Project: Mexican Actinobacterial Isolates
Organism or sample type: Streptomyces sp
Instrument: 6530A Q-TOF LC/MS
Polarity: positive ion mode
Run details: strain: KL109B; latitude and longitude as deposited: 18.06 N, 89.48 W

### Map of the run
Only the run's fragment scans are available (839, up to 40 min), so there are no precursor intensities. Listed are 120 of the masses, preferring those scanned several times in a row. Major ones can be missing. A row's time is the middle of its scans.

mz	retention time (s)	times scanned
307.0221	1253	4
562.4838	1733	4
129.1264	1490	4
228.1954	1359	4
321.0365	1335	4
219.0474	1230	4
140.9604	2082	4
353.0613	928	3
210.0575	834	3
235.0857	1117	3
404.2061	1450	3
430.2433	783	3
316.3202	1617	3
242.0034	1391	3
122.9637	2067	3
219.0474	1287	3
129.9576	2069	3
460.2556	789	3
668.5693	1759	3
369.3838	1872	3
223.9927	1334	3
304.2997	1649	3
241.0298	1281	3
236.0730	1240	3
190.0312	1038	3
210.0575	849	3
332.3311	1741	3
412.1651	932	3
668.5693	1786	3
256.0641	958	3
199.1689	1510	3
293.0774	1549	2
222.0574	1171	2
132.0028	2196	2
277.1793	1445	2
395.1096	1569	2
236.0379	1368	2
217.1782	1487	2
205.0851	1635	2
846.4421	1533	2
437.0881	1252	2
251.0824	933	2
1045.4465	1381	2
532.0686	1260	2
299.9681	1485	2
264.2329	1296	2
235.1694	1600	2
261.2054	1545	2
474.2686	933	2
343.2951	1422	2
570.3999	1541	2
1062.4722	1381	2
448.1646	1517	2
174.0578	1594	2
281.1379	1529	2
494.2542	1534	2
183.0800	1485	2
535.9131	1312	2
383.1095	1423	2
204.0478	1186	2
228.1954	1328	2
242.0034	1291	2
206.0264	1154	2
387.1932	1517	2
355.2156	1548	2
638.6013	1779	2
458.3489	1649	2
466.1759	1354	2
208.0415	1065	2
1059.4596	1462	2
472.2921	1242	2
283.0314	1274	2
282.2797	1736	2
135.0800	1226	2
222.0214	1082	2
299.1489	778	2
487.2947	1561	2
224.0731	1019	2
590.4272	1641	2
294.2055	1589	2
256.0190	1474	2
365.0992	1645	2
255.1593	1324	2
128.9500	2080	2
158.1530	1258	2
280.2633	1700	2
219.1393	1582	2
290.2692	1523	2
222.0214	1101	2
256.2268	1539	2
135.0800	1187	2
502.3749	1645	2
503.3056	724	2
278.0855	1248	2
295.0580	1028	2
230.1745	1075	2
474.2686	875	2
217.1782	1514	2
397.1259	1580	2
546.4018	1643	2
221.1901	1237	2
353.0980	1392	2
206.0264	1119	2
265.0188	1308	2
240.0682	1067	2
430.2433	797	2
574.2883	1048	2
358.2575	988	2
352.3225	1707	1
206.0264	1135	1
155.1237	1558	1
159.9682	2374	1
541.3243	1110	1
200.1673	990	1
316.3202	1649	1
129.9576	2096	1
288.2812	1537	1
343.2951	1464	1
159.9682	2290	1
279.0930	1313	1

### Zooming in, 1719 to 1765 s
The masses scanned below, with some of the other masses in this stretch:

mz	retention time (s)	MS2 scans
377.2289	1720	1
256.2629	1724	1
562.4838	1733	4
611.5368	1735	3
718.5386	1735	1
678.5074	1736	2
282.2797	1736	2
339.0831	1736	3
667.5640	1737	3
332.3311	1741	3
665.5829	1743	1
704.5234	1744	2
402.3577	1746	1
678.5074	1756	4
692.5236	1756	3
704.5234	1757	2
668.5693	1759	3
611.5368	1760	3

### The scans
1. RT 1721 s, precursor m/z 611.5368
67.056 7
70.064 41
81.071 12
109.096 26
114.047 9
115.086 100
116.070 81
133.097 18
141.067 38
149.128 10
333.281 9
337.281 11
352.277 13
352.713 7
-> Tentative composition C36H71N2O5+. Estimated probability 0.57.
Peaks:
67.056 C5H7+
70.064 C4H8N+
81.071 C6H9+
115.086 C5H11N2O+
116.070 C5H10NO2+
133.097 C5H13N2O2+
141.067 C6H9N2O2+
149.128 C6H17N2O2+
333.281 C22H37O2+
337.281 C20H37N2O2+
Structure candidates for C36H70N2O5 [M+H]+, most likely first:
5-amino-2-(9-decanoyloxyhenicosanoylamino)pentanoic acid, CCCCCCCCCCCCC(CCCCCCCC(=O)NC(CCCN)C(=O)O)OC(=O)CCCCCCCCC (0.13)
5-amino-2-(9-undecanoyloxyicosanoylamino)pentanoic acid, CCCCCCCCCCCC(CCCCCCCC(=O)NC(CCCN)C(=O)O)OC(=O)CCCCCCCCCC (0.08)
5-amino-2-(9-dodecanoyloxynonadecanoylamino)pentanoic acid, CCCCCCCCCCCC(=O)OC(CCCCCCCCCC)CCCCCCCC(=O)NC(CCCN)C(=O)O (0.06)
5-amino-2-(7-icosanoyloxyundecanoylamino)pentanoic acid, CCCCCCCCCCCCCCCCCCCC(=O)OC(CCCC)CCCCCC(=O)NC(CCCN)C(=O)O (0.06)
5-amino-2-(7-henicosanoyloxydecanoylamino)pentanoic acid, CCCCCCCCCCCCCCCCCCCCC(=O)OC(CCC)CCCCCC(=O)NC(CCCN)C(=O)O (0.05)
none of these (0.62)

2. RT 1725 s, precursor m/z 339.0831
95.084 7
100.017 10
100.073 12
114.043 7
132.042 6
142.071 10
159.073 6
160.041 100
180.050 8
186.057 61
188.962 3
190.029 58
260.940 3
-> Ion C15H19N2O3S2+, likely [M+H]+ of C15H18N2O3S2; structure open. Estimated probability 0.97.
Peaks:
95.084 C7H11+
132.042 C8H6NO+
160.041 C6H10NO2S+
180.050 C6H14NOS2+

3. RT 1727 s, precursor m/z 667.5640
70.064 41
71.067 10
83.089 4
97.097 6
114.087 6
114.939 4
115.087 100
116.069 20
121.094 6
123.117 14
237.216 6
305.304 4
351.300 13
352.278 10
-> Ion C39H75N2O6+, likely [M+H]+ of C39H74N2O6; structure open. Estimated probability 0.83.
Peaks:
70.064 C4H8N+
115.087 C5H11N2O+
116.069 C5H10NO2+
123.117 C9H15+
Structure candidates for C39H74N2O6 [M+H]+, most likely first:
CCCCCCC=CCCCCCCCC(O)CC(=O)OC(CCCCCCCCCCCCC)CC(=O)NC(CCCN)C(=O)O (in silico) (0.11)
none of these (0.89)

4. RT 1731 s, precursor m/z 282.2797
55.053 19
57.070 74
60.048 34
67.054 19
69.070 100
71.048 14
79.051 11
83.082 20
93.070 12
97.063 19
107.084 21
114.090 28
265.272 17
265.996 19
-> Ion formula C18H36NO+; adduct and structure open. Estimated probability 0.96.
Peaks:
55.053 C4H7+
57.070 C4H9+
67.054 C5H7+
69.070 C5H9+
71.048 C4H7O+
93.070 C7H9+
97.063 C6H9O+
107.084 C8H11+
114.090 C6H12NO+

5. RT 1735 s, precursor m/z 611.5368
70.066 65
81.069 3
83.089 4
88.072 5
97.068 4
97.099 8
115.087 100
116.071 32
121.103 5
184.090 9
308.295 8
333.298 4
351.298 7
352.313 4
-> Tentative composition C36H71N2O5+. Estimated probability 0.69.
Peaks:
70.066 C4H8N+
115.087 C5H11N2O+
116.071 C5H10NO2+
121.103 C9H13+
308.295 C20H38NO+
333.298 C19H41O4+
351.298 C21H39N2O2+

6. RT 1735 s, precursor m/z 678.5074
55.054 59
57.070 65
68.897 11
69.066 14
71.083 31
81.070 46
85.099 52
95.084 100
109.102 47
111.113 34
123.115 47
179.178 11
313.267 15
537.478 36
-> Ion formula C36H73NO8P+; adduct and structure open. Estimated probability 0.96. Likely class: Glycerophospholipids.
Peaks:
55.054 C4H7+
57.070 C4H9+
81.070 C6H9+
95.084 C7H11+
109.102 C8H13+
123.115 C9H15+
179.178 C13H23+

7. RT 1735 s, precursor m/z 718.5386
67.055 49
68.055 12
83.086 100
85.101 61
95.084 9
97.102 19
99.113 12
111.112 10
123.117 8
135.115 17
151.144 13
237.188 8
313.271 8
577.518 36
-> [M+H]+ of PE 34:1, C39H76NO8P (rule-based lipid annotation).
Peaks:
67.055 C5H7+
83.086 C6H11+
85.101 C6H13+
95.084 C7H11+
97.102 C7H13+
123.117 C9H15+
135.115 C10H15+
313.271 C19H37O3+
577.518 C37H69O4+

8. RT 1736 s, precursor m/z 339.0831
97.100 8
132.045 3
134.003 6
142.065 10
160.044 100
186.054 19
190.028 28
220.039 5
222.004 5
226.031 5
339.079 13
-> Ion C15H19N2O3S2+, likely [M+H]+ of C15H18N2O3S2; structure open. Estimated probability 0.95.
Peaks:
97.100 C7H13+
142.065 C10H8N+
160.044 C6H10NO2S+
186.054 C11H8NO2+
222.004 C10H8NOS2+
226.031 C13H8NOS+
339.079 C15H19N2O3S2+ precursor

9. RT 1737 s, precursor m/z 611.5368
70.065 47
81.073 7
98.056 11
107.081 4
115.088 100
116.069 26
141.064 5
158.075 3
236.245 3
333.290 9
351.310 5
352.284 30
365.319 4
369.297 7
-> Tentative composition C36H71N2O5+. Estimated probability 0.69.
Peaks:
70.065 C4H8N+
107.081 C3H11N2O2+
115.088 C5H11N2O+
116.069 C5H10NO2+
141.064 C6H9N2O2+
333.290 C21H37N2O+
352.284 C21H38NO3+
365.319 C22H41N2O2+
369.297 C22H41O4+

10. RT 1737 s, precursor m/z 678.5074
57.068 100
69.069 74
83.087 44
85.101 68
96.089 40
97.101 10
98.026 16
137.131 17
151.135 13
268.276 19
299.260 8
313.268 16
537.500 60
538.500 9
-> Tentative composition C36H73NO8P+. Estimated probability 0.74.
Peaks:
57.068 C4H9+
69.069 C5H9+
83.087 C6H11+
85.101 C6H13+
97.101 C7H13+
137.131 C10H17+

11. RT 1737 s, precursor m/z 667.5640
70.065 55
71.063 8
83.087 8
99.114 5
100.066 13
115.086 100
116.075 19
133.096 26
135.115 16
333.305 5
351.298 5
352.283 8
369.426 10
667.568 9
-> Ion C39H75N2O6+, likely [M+H]+ of C39H74N2O6; structure open. Estimated probability 0.82.
Peaks:
70.065 C4H8N+
83.087 C6H11+
115.086 C5H11N2O+
133.096 C5H13N2O2+
135.115 C10H15+
351.298 C21H39N2O2+
352.283 C21H38NO3+
667.568 C39H75N2O6+ precursor
Structure candidates for C39H74N2O6 [M+H]+, most likely first:
CCCCCCC=CCCCCCCCC(O)CC(=O)OC(CCCCCCCCCCCCC)CC(=O)NC(CCCN)C(=O)O (in silico) (0.11)
none of these (0.89)

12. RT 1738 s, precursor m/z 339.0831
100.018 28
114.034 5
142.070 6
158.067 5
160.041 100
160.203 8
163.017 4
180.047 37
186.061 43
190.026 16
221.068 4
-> Likely Pyochelin Methyl Ester, COC(=O)C1CSC(C2CSC(c3ccccc3O)=N2)N1C or a close isomer (C15H18N2O3S2, [M+H]+). Estimated probability 0.79.
Peaks:
142.070 C7H12NS+
160.041 C6H10NO2S+
180.047 C9H10NOS+
Structure candidates for C15H18N2O3S2 [M+H]+, most likely first:
Pyochelin Methyl Ester, COC(=O)C1CSC(C2CSC(c3ccccc3O)=N2)N1C (0.14)
Thiazostatin B, CN1C(C2CSC(c3ccccc3O)=N2)SCC1(C)C(=O)O (0.14)
none of these (0.72)

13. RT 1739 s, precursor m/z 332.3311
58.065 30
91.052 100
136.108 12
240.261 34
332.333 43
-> Likely Benzyl-dimethyl-tetradecylammonium, CCCCCCCCCCCCCC[N+](C)(C)Cc1ccccc1 or a close isomer (C23H42N, [M]+). Estimated probability 0.80. Likely class: Benzene and substituted derivatives. A better scan would help confirm this.
Peaks:
58.065 C3H8N+
91.052 C7H7+
332.333 C23H42N+ precursor
Structure candidates for C23H42N [M]+, most likely first:
Benzyl-dimethyl-tetradecylammonium, CCCCCCCCCCCCCC[N+](C)(C)Cc1ccccc1 (0.41)
benzyl-(2-ethyldodecyl)-dimethylazanium, CCCCCCCCCCC(CC)C[N+](C)(C)Cc1ccccc1 (0.04)
benzyl-dimethyl-(2-methyltridecyl)azanium, CCCCCCCCCCCC(C)C[N+](C)(C)Cc1ccccc1 (0.03)
benzyl-dimethyl-(2-pentylnonyl)azanium, CCCCCCCC(CCCCC)C[N+](C)(C)Cc1ccccc1 (0.03)
none of these (0.49)

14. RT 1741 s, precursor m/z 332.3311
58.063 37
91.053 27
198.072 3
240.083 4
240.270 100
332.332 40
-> Tentatively Benzyl-dimethyl-tetradecylammonium, CCCCCCCCCCCCCC[N+](C)(C)Cc1ccccc1 or a related isomer (C23H42N, [M]+). Estimated probability 0.67.
Peaks:
58.063 C3H8N+
91.053 C7H7+
240.270 C16H34N+ (loss of C7H8)
332.332 C23H42N+ precursor
Structure candidates for C23H42N [M]+, most likely first:
Benzyl-dimethyl-tetradecylammonium, CCCCCCCCCCCCCC[N+](C)(C)Cc1ccccc1 (0.32)
benzyl-(2-ethyldodecyl)-dimethylazanium, CCCCCCCCCCC(CC)C[N+](C)(C)Cc1ccccc1 (0.03)
none of these (0.65)

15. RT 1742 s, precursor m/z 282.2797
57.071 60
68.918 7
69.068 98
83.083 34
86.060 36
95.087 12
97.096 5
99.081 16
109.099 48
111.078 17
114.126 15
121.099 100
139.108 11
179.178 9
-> Ion formula C18H36NO+; adduct and structure open. Possibly formed in the source. Estimated probability 0.94.
Peaks:
57.071 C4H9+
69.068 C5H9+
86.060 C4H8NO+
95.087 C7H11+
99.081 C6H11O+
114.126 C7H16N+
121.099 C9H13+
179.178 C13H23+

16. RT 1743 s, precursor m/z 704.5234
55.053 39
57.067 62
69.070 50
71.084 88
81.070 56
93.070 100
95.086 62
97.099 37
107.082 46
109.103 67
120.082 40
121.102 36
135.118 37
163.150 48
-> Tentative composition C38H75NO8P+. Estimated probability 0.74.
Peaks:
55.053 C4H7+
69.070 C5H9+
71.084 C5H11+
81.070 C6H9+
93.070 C7H9+
95.086 C7H11+
97.099 C7H13+
121.102 C9H13+
135.118 C10H15+
163.150 C12H19+

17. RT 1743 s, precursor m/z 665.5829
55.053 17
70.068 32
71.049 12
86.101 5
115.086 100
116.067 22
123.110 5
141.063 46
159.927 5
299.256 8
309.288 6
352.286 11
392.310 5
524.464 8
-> By mass alone: 115.086 C5H11N2O+, 55.053 C4H7+. No confident formula. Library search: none.

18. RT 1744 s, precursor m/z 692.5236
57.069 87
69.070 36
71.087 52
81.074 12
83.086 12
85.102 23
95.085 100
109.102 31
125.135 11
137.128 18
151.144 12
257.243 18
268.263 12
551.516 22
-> Ion formula C37H75NO8P+; adduct and structure open. Estimated probability 1.00.
Peaks:
57.069 C4H9+
69.070 C5H9+
71.087 C5H11+
83.086 C6H11+
85.102 C6H13+
95.085 C7H11+
109.102 C8H13+
268.263 C17H34NO+

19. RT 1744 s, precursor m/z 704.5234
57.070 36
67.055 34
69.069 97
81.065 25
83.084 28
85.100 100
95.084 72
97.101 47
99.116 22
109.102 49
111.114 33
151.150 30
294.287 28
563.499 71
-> Fragments are those of a phosphatidylethanolamine. Mass fits PE 33:1, C38H74NO8P, as [M+H]+.
Peaks:
57.070 C4H9+
67.055 C5H7+
69.069 C5H9+
83.084 C6H11+
85.100 C6H13+
95.084 C7H11+
97.101 C7H13+
99.116 C7H15+
109.102 C8H13+
563.499 C36H67O4+

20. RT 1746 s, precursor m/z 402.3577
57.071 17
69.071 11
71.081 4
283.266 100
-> By mass alone: 69.071 C5H9+, 57.071 C4H9+. No confident formula. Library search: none.

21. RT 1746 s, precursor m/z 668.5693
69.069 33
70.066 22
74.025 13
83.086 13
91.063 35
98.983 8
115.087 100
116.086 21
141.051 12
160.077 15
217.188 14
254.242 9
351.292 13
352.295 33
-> By mass alone: 115.087 C5H11N2O+, 83.086 C6H11+, 74.025 C2H4NO2+, 70.066 C4H8N+, 69.069 C5H9+. Often a marker: 70.066 (proline immonium); isomers are possible. No confident formula. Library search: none.

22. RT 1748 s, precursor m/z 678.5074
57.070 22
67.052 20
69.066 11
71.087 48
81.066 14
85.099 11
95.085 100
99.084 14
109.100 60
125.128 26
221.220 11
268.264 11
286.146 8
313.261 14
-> Ion C36H73NO8P+, likely [M+H]+ of C36H72NO8P; structure open. Estimated probability 0.93.
Peaks:
57.070 C4H9+
71.087 C5H11+
85.099 C6H13+
95.085 C7H11+
109.100 C8H13+
268.264 C17H34NO+

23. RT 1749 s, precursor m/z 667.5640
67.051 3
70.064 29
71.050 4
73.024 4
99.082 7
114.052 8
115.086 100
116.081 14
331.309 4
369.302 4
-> Tentative composition C39H75N2O6+. Estimated probability 0.67.
Peaks:
70.064 C4H8N+
71.050 C4H7O+
99.082 C6H11O+
115.086 C5H11N2O+
331.309 C22H39N2+

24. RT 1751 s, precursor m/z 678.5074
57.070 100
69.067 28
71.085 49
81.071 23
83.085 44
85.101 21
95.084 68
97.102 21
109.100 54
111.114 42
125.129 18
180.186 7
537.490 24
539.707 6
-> Ion formula C36H73NO8P+; adduct and structure open. Estimated probability 1.00. Likely class: Glycerophospholipids.
Peaks:
57.070 C4H9+
71.085 C5H11+
81.071 C6H9+
83.085 C6H11+
85.101 C6H13+
95.084 C7H11+
97.102 C7H13+
109.100 C8H13+
537.490 C34H65O4+

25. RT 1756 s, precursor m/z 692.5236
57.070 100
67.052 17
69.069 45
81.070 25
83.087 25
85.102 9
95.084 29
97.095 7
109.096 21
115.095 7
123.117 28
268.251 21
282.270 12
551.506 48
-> Level 3: PE 32:0 | C37H74NO8P | [M+H]+. Sum composition; the individual chains are not resolved.
Peaks:
57.070 C4H9+
69.069 C5H9+
81.070 C6H9+
83.087 C6H11+
85.102 C6H13+
95.084 C7H11+
123.117 C9H15+
551.506 C35H67O4+

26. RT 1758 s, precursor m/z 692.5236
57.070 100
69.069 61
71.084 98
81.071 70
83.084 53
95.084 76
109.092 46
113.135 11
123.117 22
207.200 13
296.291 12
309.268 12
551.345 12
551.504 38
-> Lipid: PE 32:0 (C37H74NO8P, [M+H]+).
Peaks:
57.070 C4H9+
69.069 C5H9+
71.084 C5H11+
81.071 C6H9+
83.084 C6H11+
95.084 C7H11+
123.117 C9H15+
296.291 C19H38NO+
551.504 C35H67O4+

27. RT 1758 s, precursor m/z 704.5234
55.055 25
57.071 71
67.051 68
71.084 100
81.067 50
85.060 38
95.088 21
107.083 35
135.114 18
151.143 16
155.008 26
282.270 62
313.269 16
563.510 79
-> Level 3: PE 33:1 | C38H74NO8P | [M+H]+.
Peaks:
55.055 C4H7+
57.071 C4H9+
71.084 C5H11+
563.510 C33H72O4P+

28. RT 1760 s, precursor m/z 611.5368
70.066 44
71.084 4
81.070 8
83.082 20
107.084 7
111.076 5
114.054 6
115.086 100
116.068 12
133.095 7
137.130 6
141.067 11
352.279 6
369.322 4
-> Ion C36H71N2O5+, likely [M+H]+ of C36H70N2O5; structure open. Estimated probability 0.94. Likely class: Carboxylic acids and derivatives.
Peaks:
70.066 C4H8N+
71.084 C5H11+
81.070 C6H9+
107.084 C8H11+
114.054 C5H8NO2+
115.086 C5H11N2O+
133.095 C5H13N2O2+
141.067 C6H9N2O2+
Structure candidates for C36H70N2O5 [M+H]+, most likely first:
CCCCCCCCCCCCCCCC(=O)OC(CCCCCCC)CCCCCCC(=O)NC(CCCN)C(=O)O (0.09)
CCCCCCCCCCCCCCCC(=O)OC(CCCCCCCCCCCC)CC(=O)NC(CCCN)C(=O)O (in silico) (0.06)
none of these (0.85)

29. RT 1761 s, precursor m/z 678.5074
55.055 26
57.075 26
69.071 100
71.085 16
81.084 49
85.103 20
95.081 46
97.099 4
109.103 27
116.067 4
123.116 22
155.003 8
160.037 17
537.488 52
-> [M+H]+ of PE 31:0, C36H72NO8P (rule-based lipid annotation).
Peaks:
55.055 C4H7+
69.071 C5H9+
71.085 C5H11+
109.103 C8H13+
123.116 C9H15+
160.037 C2H11NO5P+
537.488 C34H65O4+

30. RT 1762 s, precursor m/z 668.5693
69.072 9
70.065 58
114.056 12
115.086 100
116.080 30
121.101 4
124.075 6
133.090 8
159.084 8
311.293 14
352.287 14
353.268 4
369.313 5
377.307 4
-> Ion C39H75N2O6+, likely [M+H]+ of C39H74N2O6; structure open. The selected precursor is its M+1 isotope peak. Estimated probability 0.76.

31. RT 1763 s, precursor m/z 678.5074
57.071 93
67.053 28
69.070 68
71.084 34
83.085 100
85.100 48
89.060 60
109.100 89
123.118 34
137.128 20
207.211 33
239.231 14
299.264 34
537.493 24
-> Ion formula C36H73NO8P+; adduct and structure open. Estimated probability 1.00. Likely class: Glycerophospholipids.
Peaks:
57.071 C4H9+
67.053 C5H7+
69.070 C5H9+
71.084 C5H11+
83.085 C6H11+
85.100 C6H13+
109.100 C8H13+
123.118 C9H15+
207.211 C15H27+
537.493 C34H65O4+

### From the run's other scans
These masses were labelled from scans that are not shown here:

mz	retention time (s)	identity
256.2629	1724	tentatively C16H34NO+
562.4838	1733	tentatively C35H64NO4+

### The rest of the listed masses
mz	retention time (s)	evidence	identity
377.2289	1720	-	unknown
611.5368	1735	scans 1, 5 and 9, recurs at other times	tentatively C36H71N2O5+ (perhaps background, or a peak's tail)
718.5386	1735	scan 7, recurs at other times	PE 34:1, C39H76NO8P [M+H]+ (perhaps background, or a peak's tail)
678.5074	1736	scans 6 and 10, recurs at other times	C36H73NO8P+ (perhaps background, or a peak's tail)
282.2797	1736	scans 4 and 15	C18H36NO+
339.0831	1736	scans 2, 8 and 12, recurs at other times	likely Pyochelin Methyl Ester or an isomer, C15H18N2O3S2 [M+H]+ (perhaps background, or a peak's tail)
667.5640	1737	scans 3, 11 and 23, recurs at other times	probably C39H74N2O6 [M+H]+ (perhaps background, or a peak's tail)
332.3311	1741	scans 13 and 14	likely Benzyl-dimethyl-tetradecylammonium or an isomer, C23H42N [M]+, usually a lab contaminant
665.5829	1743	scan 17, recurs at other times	unknown (perhaps background, or a peak's tail)
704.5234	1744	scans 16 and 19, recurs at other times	PE 33:1, C38H74NO8P [M+H]+ (perhaps background, or a peak's tail)
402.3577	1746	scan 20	unknown
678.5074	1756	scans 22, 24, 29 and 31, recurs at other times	PE 31:0, C36H72NO8P [M+H]+ (perhaps background, or a peak's tail)
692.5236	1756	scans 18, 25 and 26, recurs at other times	PE 32:0, C37H74NO8P [M+H]+ (perhaps background, or a peak's tail)
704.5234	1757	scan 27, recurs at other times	PE 33:1, C38H74NO8P [M+H]+ (perhaps background, or a peak's tail)
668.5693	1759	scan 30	perhaps an isotope peak of C39H75N2O6+
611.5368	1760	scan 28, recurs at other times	probably C36H70N2O5 [M+H]+ (perhaps background, or a peak's tail)